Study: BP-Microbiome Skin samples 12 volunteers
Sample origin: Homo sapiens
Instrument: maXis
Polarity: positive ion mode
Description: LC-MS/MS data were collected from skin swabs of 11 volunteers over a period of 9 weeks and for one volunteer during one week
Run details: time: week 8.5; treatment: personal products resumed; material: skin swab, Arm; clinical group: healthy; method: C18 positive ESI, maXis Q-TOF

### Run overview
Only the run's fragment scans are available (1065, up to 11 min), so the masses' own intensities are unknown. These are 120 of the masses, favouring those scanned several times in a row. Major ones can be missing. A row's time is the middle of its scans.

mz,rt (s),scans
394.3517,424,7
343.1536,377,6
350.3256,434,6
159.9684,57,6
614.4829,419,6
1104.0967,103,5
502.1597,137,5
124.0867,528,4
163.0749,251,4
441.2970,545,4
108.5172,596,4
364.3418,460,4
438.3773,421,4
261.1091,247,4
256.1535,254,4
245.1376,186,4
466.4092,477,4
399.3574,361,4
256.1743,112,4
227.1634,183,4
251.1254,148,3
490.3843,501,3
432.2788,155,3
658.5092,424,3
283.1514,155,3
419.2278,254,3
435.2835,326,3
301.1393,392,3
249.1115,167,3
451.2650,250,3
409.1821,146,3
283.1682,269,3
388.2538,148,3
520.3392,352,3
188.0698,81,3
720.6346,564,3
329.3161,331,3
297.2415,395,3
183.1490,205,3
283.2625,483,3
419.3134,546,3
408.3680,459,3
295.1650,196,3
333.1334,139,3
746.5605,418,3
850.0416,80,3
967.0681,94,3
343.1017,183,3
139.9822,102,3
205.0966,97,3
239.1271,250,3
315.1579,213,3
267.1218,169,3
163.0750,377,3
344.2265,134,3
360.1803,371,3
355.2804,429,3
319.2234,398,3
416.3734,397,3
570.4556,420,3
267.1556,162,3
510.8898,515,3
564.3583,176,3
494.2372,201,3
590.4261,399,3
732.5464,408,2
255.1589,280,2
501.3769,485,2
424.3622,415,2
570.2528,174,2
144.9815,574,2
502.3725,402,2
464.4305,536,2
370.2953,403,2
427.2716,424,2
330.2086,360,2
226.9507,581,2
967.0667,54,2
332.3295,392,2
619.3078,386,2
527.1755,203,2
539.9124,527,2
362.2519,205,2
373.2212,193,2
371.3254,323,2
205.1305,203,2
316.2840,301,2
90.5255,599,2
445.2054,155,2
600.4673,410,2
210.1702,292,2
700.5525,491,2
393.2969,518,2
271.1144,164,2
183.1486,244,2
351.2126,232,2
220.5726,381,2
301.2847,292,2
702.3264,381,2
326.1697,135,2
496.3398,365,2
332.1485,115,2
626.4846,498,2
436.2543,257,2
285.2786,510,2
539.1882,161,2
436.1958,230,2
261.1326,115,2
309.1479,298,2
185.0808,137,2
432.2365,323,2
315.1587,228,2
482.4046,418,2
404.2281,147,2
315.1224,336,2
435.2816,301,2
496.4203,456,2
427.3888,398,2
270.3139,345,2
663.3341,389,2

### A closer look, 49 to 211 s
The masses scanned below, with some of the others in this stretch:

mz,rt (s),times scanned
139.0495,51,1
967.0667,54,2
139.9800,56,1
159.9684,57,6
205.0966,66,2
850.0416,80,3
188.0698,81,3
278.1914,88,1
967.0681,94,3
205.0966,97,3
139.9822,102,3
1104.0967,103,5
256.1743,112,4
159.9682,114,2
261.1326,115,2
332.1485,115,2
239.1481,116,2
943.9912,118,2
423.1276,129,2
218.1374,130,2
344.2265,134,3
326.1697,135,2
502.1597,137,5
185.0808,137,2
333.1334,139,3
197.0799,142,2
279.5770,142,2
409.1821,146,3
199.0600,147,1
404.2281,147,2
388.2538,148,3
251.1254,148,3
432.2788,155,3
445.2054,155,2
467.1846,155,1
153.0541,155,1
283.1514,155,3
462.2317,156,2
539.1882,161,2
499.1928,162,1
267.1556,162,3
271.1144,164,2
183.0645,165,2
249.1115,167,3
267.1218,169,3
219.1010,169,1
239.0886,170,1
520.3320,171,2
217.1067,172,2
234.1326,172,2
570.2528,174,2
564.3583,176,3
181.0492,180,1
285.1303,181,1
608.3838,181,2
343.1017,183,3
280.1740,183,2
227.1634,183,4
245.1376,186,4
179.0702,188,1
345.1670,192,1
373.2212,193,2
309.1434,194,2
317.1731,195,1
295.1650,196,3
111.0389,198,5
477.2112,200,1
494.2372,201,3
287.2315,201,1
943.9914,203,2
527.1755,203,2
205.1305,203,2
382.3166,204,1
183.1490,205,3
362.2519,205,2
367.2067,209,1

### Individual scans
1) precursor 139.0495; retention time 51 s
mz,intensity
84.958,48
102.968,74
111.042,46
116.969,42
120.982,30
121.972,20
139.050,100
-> The ion is C6H7N2O2+. This scan alone may not settle the call. Much of the strong signal is not assigned to this ion.

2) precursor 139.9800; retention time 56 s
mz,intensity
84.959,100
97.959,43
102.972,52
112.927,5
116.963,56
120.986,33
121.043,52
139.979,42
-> Likely inorganic or metal-containing ion. This scan alone may not settle the call.

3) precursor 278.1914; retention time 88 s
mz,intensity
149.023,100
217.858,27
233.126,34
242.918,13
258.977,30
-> Ion formula probably C20H24N+. This scan alone may not settle the call. Much of the strong signal is not assigned to this ion.

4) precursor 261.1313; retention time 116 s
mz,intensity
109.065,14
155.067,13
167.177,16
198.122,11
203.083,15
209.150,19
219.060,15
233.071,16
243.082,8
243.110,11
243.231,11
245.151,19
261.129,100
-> Ion formula probably C10H22NaO6+. Another ion of the same compound would help confirm this.

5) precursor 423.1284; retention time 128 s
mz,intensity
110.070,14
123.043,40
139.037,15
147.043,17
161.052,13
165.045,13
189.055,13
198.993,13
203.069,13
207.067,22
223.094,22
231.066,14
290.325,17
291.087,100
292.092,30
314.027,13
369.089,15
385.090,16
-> Tentatively Oc1ccc(C2Oc3cc(OC4OCC(O)C(O)C4O)cc(O)c3CC2O)cc1O or a related isomer (C20H22O10, [M+H]+).
Ranked candidates for C20H22O10 [M+H]+:
Oc1ccc(C2Oc3cc(OC4OCC(O)C(O)C4O)cc(O)c3CC2O)cc1O: 21%
Oc1cc(O)c2c(c1)OC(c1ccc(O)c(O)c1)C(OC1OCC(O)C(O)C1O)C2: 6%
OCC1OC(Oc2cc(O)c3c(c2)OC(c2ccc(O)c(O)c2)C(O)C3)C(O)C1O: 5%
not listed: 68%
Fragment ions:
123.043 C7H7O2+
147.043 C9H7O2+
189.055 C11H9O3+
203.069 C12H11O3+
231.066 C13H11O4+
291.087 C15H15O6+

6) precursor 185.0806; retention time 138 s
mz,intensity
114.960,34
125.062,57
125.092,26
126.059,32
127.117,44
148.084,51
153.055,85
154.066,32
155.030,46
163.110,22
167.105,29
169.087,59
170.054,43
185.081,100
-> Likely formula C9H12O4 ([M+H]+, ion C9H13O4+). Much of the strong signal is not assigned to this ion.

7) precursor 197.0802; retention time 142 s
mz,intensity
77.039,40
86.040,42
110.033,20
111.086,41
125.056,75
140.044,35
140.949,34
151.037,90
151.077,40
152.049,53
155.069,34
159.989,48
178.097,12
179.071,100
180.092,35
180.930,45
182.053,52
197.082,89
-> Ion formula probably C10H13O4+. Much of the strong signal is not assigned to this ion.

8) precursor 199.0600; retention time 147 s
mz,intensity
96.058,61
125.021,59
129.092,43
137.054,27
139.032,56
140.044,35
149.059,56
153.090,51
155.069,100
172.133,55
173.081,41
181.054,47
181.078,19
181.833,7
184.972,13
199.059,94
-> Likely formula C9H10O5 ([M+H]+, ion C9H11O5+). Much of the strong signal is not assigned to this ion.

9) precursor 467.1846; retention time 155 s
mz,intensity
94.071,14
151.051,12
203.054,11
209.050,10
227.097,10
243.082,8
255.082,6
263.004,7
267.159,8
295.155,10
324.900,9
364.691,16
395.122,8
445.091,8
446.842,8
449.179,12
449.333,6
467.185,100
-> Ion formula probably C21H32NaO10+. Another ion of the same compound would help confirm this.

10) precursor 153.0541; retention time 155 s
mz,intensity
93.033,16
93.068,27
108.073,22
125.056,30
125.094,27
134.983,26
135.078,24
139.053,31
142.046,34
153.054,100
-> Ion formula probably C8H9O3+. This scan alone may not settle the call. Much of the strong signal is not assigned to this ion.

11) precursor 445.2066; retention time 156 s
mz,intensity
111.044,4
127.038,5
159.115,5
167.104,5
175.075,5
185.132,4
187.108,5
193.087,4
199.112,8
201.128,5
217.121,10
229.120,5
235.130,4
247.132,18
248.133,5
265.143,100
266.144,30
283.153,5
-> C21H32O10, [M+H]+: CC(C=CC1(O)C2(C)COC1(C)CC(OC1OC(CO)C(O)C(O)C1O)C2)=CC(=O)O or an isomer (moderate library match).
Fragment ions:
111.044 C6H7O2+
193.087 C11H13O3+
199.112 C14H15O+
217.121 C14H17O2+
247.132 C15H19O3+
265.143 C15H21O4+

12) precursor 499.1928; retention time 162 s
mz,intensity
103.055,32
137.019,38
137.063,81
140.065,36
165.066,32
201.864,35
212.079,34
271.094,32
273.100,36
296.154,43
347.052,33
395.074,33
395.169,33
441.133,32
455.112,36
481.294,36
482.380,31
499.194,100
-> Ion formula probably C25H32NaO9+. Another ion of the same compound would help confirm this. Much of the strong signal is not assigned to this ion.

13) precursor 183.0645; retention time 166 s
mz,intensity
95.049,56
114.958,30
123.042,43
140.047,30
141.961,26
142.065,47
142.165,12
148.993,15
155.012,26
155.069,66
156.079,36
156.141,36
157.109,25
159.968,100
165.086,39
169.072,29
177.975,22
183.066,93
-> Likely formula C9H10O4 ([M+H]+, ion C9H11O4+). Much of the strong signal is not assigned to this ion.

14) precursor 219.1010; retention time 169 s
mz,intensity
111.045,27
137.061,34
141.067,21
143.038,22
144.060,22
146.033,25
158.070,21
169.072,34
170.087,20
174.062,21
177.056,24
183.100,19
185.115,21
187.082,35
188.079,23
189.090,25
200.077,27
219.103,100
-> The ion is C13H15O3+. This scan alone may not settle the call. Much of the strong signal is not assigned to this ion.

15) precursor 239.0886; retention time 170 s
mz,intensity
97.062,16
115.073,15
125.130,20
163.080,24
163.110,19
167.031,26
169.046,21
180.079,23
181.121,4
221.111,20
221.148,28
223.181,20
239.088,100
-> Ion formula probably C10H16NaO5+. Another ion of the same compound would help confirm this.

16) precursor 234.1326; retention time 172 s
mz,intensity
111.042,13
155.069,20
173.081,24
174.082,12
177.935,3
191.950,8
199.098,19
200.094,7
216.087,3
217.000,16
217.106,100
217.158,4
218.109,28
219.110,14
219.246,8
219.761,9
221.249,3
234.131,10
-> Ion formula probably C10H20NO5+.
Ranked candidates:
Lactone G (AA-DEG), O=C1CCCCC(=O)OCCOCCO1 as [M+NH4]+: 7%
Hopantenic acid, CC(C)(CO)C(O)C(=O)NCCCC(=O)O as [M+H]+: 6%
not listed: 87%
Fragment ions:
111.042 C6H7O2+
173.081 C8H13O4+
217.106 C10H17O5+
234.131 C10H20NO5+ precursor

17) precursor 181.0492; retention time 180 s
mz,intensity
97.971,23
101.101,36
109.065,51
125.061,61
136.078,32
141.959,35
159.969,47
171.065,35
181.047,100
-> Ion formula probably C9H9O4+.

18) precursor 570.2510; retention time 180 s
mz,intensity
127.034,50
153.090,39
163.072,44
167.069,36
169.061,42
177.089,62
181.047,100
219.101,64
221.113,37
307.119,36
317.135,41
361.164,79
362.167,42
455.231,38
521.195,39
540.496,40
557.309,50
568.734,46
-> Ion formula probably C27H40NO12+. This scan alone may not settle the call.

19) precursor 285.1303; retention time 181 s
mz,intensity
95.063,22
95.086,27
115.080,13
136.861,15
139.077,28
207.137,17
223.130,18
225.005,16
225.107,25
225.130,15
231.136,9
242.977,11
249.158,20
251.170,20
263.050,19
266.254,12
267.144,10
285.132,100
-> The ion is C12H22NaO6+. Another ion of the same compound would help confirm this.

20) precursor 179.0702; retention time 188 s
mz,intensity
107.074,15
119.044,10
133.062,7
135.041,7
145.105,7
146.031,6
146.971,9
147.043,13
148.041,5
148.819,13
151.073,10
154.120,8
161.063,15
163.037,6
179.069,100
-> Likely formula C10H10O3 ([M+H]+, ion C10H11O3+).

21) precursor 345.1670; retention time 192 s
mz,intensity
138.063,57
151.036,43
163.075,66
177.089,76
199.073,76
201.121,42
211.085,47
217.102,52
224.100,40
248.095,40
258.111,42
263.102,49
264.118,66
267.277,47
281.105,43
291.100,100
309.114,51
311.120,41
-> Ion formula probably C20H25O5+. This scan alone may not settle the call. Much of the strong signal is not assigned to this ion.

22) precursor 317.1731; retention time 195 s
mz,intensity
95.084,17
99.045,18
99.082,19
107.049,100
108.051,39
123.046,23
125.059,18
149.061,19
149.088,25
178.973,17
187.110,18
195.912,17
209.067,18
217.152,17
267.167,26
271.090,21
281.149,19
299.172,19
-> Ion formula probably C19H25O4+. This scan alone may not settle the call. Much of the strong signal is not assigned to this ion.

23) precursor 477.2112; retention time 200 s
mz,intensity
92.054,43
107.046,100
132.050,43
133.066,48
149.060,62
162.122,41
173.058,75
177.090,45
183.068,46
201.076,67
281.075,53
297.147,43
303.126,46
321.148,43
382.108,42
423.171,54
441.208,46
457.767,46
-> Ion formula probably C25H33O9+. This scan alone may not settle the call. Much of the strong signal is not assigned to this ion.

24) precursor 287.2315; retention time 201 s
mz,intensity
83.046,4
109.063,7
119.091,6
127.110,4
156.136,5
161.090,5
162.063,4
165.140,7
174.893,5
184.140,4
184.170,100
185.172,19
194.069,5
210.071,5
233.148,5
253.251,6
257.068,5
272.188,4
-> [M+H]+ of C15H30N2O3, probably carboxymethyl-dimethyl-[3-(octanoylamino)propyl]azanium, CCCCCCCC(=O)NCCC[N+](C)(C)CC(=O)[O-]. This scan alone may not settle the call.
Ranked candidates for C15H30N2O3 [M+H]+:
carboxymethyl-dimethyl-[3-(octanoylamino)propyl]azanium, CCCCCCCC(=O)NCCC[N+](C)(C)CC(=O)[O-]: 72%
not listed: 28%
Fragment ions:
109.063 C7H9O+
127.110 C8H15O+
161.090 C6H13N2O3+
184.170 C11H22NO+

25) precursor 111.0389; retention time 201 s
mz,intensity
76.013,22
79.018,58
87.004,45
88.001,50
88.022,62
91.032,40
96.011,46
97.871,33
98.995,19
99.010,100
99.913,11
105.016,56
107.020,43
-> Precursor loses HF to 91.032. No formula scored well. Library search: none.

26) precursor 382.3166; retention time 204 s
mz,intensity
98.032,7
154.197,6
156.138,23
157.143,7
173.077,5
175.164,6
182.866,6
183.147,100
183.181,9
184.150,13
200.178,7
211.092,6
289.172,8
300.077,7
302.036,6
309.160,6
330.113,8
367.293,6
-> Ion formula probably C20H40N5O2+. Another ion of the same compound would help confirm this.
Fragment ions:
156.138 C9H18NO+

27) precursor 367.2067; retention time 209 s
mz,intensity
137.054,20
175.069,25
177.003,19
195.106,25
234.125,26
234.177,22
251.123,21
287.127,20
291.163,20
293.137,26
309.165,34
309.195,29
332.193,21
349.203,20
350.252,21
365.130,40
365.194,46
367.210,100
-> Likely formula C16H26N6O4 ([M+H]+, ion C16H27N6O4+). This scan alone may not settle the call.
Ranked candidates for C16H26N6O4 [M+H]+:
CC1CN(c2nc(N)c([N+](=O)[O-])c(N3CC(C)OC(C)C3)n2)CC(C)O1: 24%
not listed: 76%
Fragment ions:
251.123 C10H15N6O2+
293.137 C12H17N6O3+
309.165 C13H21N6O3+
367.210 C16H27N6O4+ precursor

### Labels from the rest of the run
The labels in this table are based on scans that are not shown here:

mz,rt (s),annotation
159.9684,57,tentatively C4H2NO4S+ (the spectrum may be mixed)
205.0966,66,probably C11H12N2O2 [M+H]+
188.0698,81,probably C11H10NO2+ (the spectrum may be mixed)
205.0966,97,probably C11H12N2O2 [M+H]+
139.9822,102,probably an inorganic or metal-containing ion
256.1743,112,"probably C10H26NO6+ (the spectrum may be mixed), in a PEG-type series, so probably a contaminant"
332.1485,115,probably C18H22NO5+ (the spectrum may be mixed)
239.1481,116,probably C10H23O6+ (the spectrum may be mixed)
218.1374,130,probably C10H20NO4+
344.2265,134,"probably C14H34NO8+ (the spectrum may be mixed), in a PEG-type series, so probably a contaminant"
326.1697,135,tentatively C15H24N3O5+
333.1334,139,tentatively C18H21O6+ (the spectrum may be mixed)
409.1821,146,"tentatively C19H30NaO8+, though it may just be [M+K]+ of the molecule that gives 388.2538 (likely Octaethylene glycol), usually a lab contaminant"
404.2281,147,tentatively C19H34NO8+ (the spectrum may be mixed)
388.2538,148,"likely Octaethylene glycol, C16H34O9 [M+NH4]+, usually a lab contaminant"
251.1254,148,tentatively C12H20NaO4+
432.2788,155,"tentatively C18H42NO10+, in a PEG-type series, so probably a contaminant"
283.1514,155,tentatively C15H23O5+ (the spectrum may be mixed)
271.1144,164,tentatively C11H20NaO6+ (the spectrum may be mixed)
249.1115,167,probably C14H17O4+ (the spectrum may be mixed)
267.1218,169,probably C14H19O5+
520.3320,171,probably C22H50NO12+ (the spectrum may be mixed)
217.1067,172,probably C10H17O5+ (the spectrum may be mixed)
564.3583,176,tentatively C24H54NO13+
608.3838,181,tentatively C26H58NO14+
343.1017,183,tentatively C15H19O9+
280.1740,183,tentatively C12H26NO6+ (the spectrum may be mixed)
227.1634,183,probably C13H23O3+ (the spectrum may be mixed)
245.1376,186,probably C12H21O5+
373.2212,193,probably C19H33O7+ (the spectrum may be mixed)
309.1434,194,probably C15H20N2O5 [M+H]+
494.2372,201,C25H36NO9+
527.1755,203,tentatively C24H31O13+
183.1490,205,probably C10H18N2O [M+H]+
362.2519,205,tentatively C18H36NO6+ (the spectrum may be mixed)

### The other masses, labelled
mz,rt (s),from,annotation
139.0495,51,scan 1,probably C6H7N2O2+ (the spectrum may be mixed)
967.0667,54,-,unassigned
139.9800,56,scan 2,probably an inorganic or metal-containing ion
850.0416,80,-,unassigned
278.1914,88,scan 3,tentatively C20H24N+ (the spectrum may be mixed)
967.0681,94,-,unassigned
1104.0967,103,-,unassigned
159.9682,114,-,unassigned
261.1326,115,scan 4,tentatively C10H22NaO6+
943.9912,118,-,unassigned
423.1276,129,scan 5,"tentatively Oc1ccc(C2Oc3cc(OC4OCC(O)C(O)C4O)cc(O)c3CC2O)cc1O or an isomer, C20H22O10 [M+H]+"
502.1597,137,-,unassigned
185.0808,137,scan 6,probably C9H12O4 [M+H]+ (the spectrum may be mixed)
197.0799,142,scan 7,tentatively C10H13O4+ (the spectrum may be mixed)
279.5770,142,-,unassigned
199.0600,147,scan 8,probably C9H10O5 [M+H]+ (the spectrum may be mixed)
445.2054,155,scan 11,"tentatively CC(C=CC1(O)C2(C)COC1(C)CC(OC1OC(CO)C(O)C(O)C1O)C2)=CC(=O)O or an isomer, C21H32O10 [M+H]+"
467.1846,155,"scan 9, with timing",probably [M+Na]+ of the molecule that gives 445.2054 (C21H32O10)
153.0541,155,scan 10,tentatively C8H9O3+ (the spectrum may be mixed)
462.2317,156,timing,probably [M+NH4]+ of the molecule that gives 445.2054 (C21H32O10)
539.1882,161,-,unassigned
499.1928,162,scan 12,tentatively C25H32NaO9+ (the spectrum may be mixed)
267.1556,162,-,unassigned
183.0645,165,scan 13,probably C9H10O4 [M+H]+ (the spectrum may be mixed)
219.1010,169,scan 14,probably C13H15O3+ (the spectrum may be mixed)
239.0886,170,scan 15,tentatively C10H16NaO5+
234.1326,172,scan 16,tentatively C10H20NO5+
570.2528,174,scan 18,tentatively C27H40NO12+
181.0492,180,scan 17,tentatively C9H9O4+
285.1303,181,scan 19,probably C12H22NaO6+
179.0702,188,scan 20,probably C10H10O3 [M+H]+
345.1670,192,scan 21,tentatively C20H25O5+ (the spectrum may be mixed)
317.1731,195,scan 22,tentatively C19H25O4+ (the spectrum may be mixed)
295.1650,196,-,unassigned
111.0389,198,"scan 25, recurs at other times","unassigned (perhaps background, or a peak's tail)"
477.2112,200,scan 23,tentatively C25H33O9+ (the spectrum may be mixed)
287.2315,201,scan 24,"likely carboxymethyl-dimethyl-[3-(octanoylamino)propyl]azanium, C15H30N2O3 [M+H]+, usually a lab contaminant"
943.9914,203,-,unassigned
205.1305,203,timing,probably [M+Na]+ of the molecule that gives 183.1490 (C10H18N2O)
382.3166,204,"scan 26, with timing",probably [2M+NH4]+ of the molecule that gives 183.1490 (C10H18N2O)
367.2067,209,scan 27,probably C16H26N6O4 [M+H]+

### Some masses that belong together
- At 155 s, 3 masses probably come from one molecule, tentatively CC(C=CC1(O)C2(C)COC1(C)CC(OC1OC(CO)C(O)C(O)C1O)C2)=CC(=O)O or an isomer (C21H32O10): 445.2054 [M+H]+, 467.1846 [M+Na]+ and 462.2317 [M+NH4]+.
- At 205 s, 3 masses probably come from one molecule, C10H18N2O: 183.1490 [M+H]+, 205.1305 [M+Na]+ and 382.3166 [2M+NH4]+.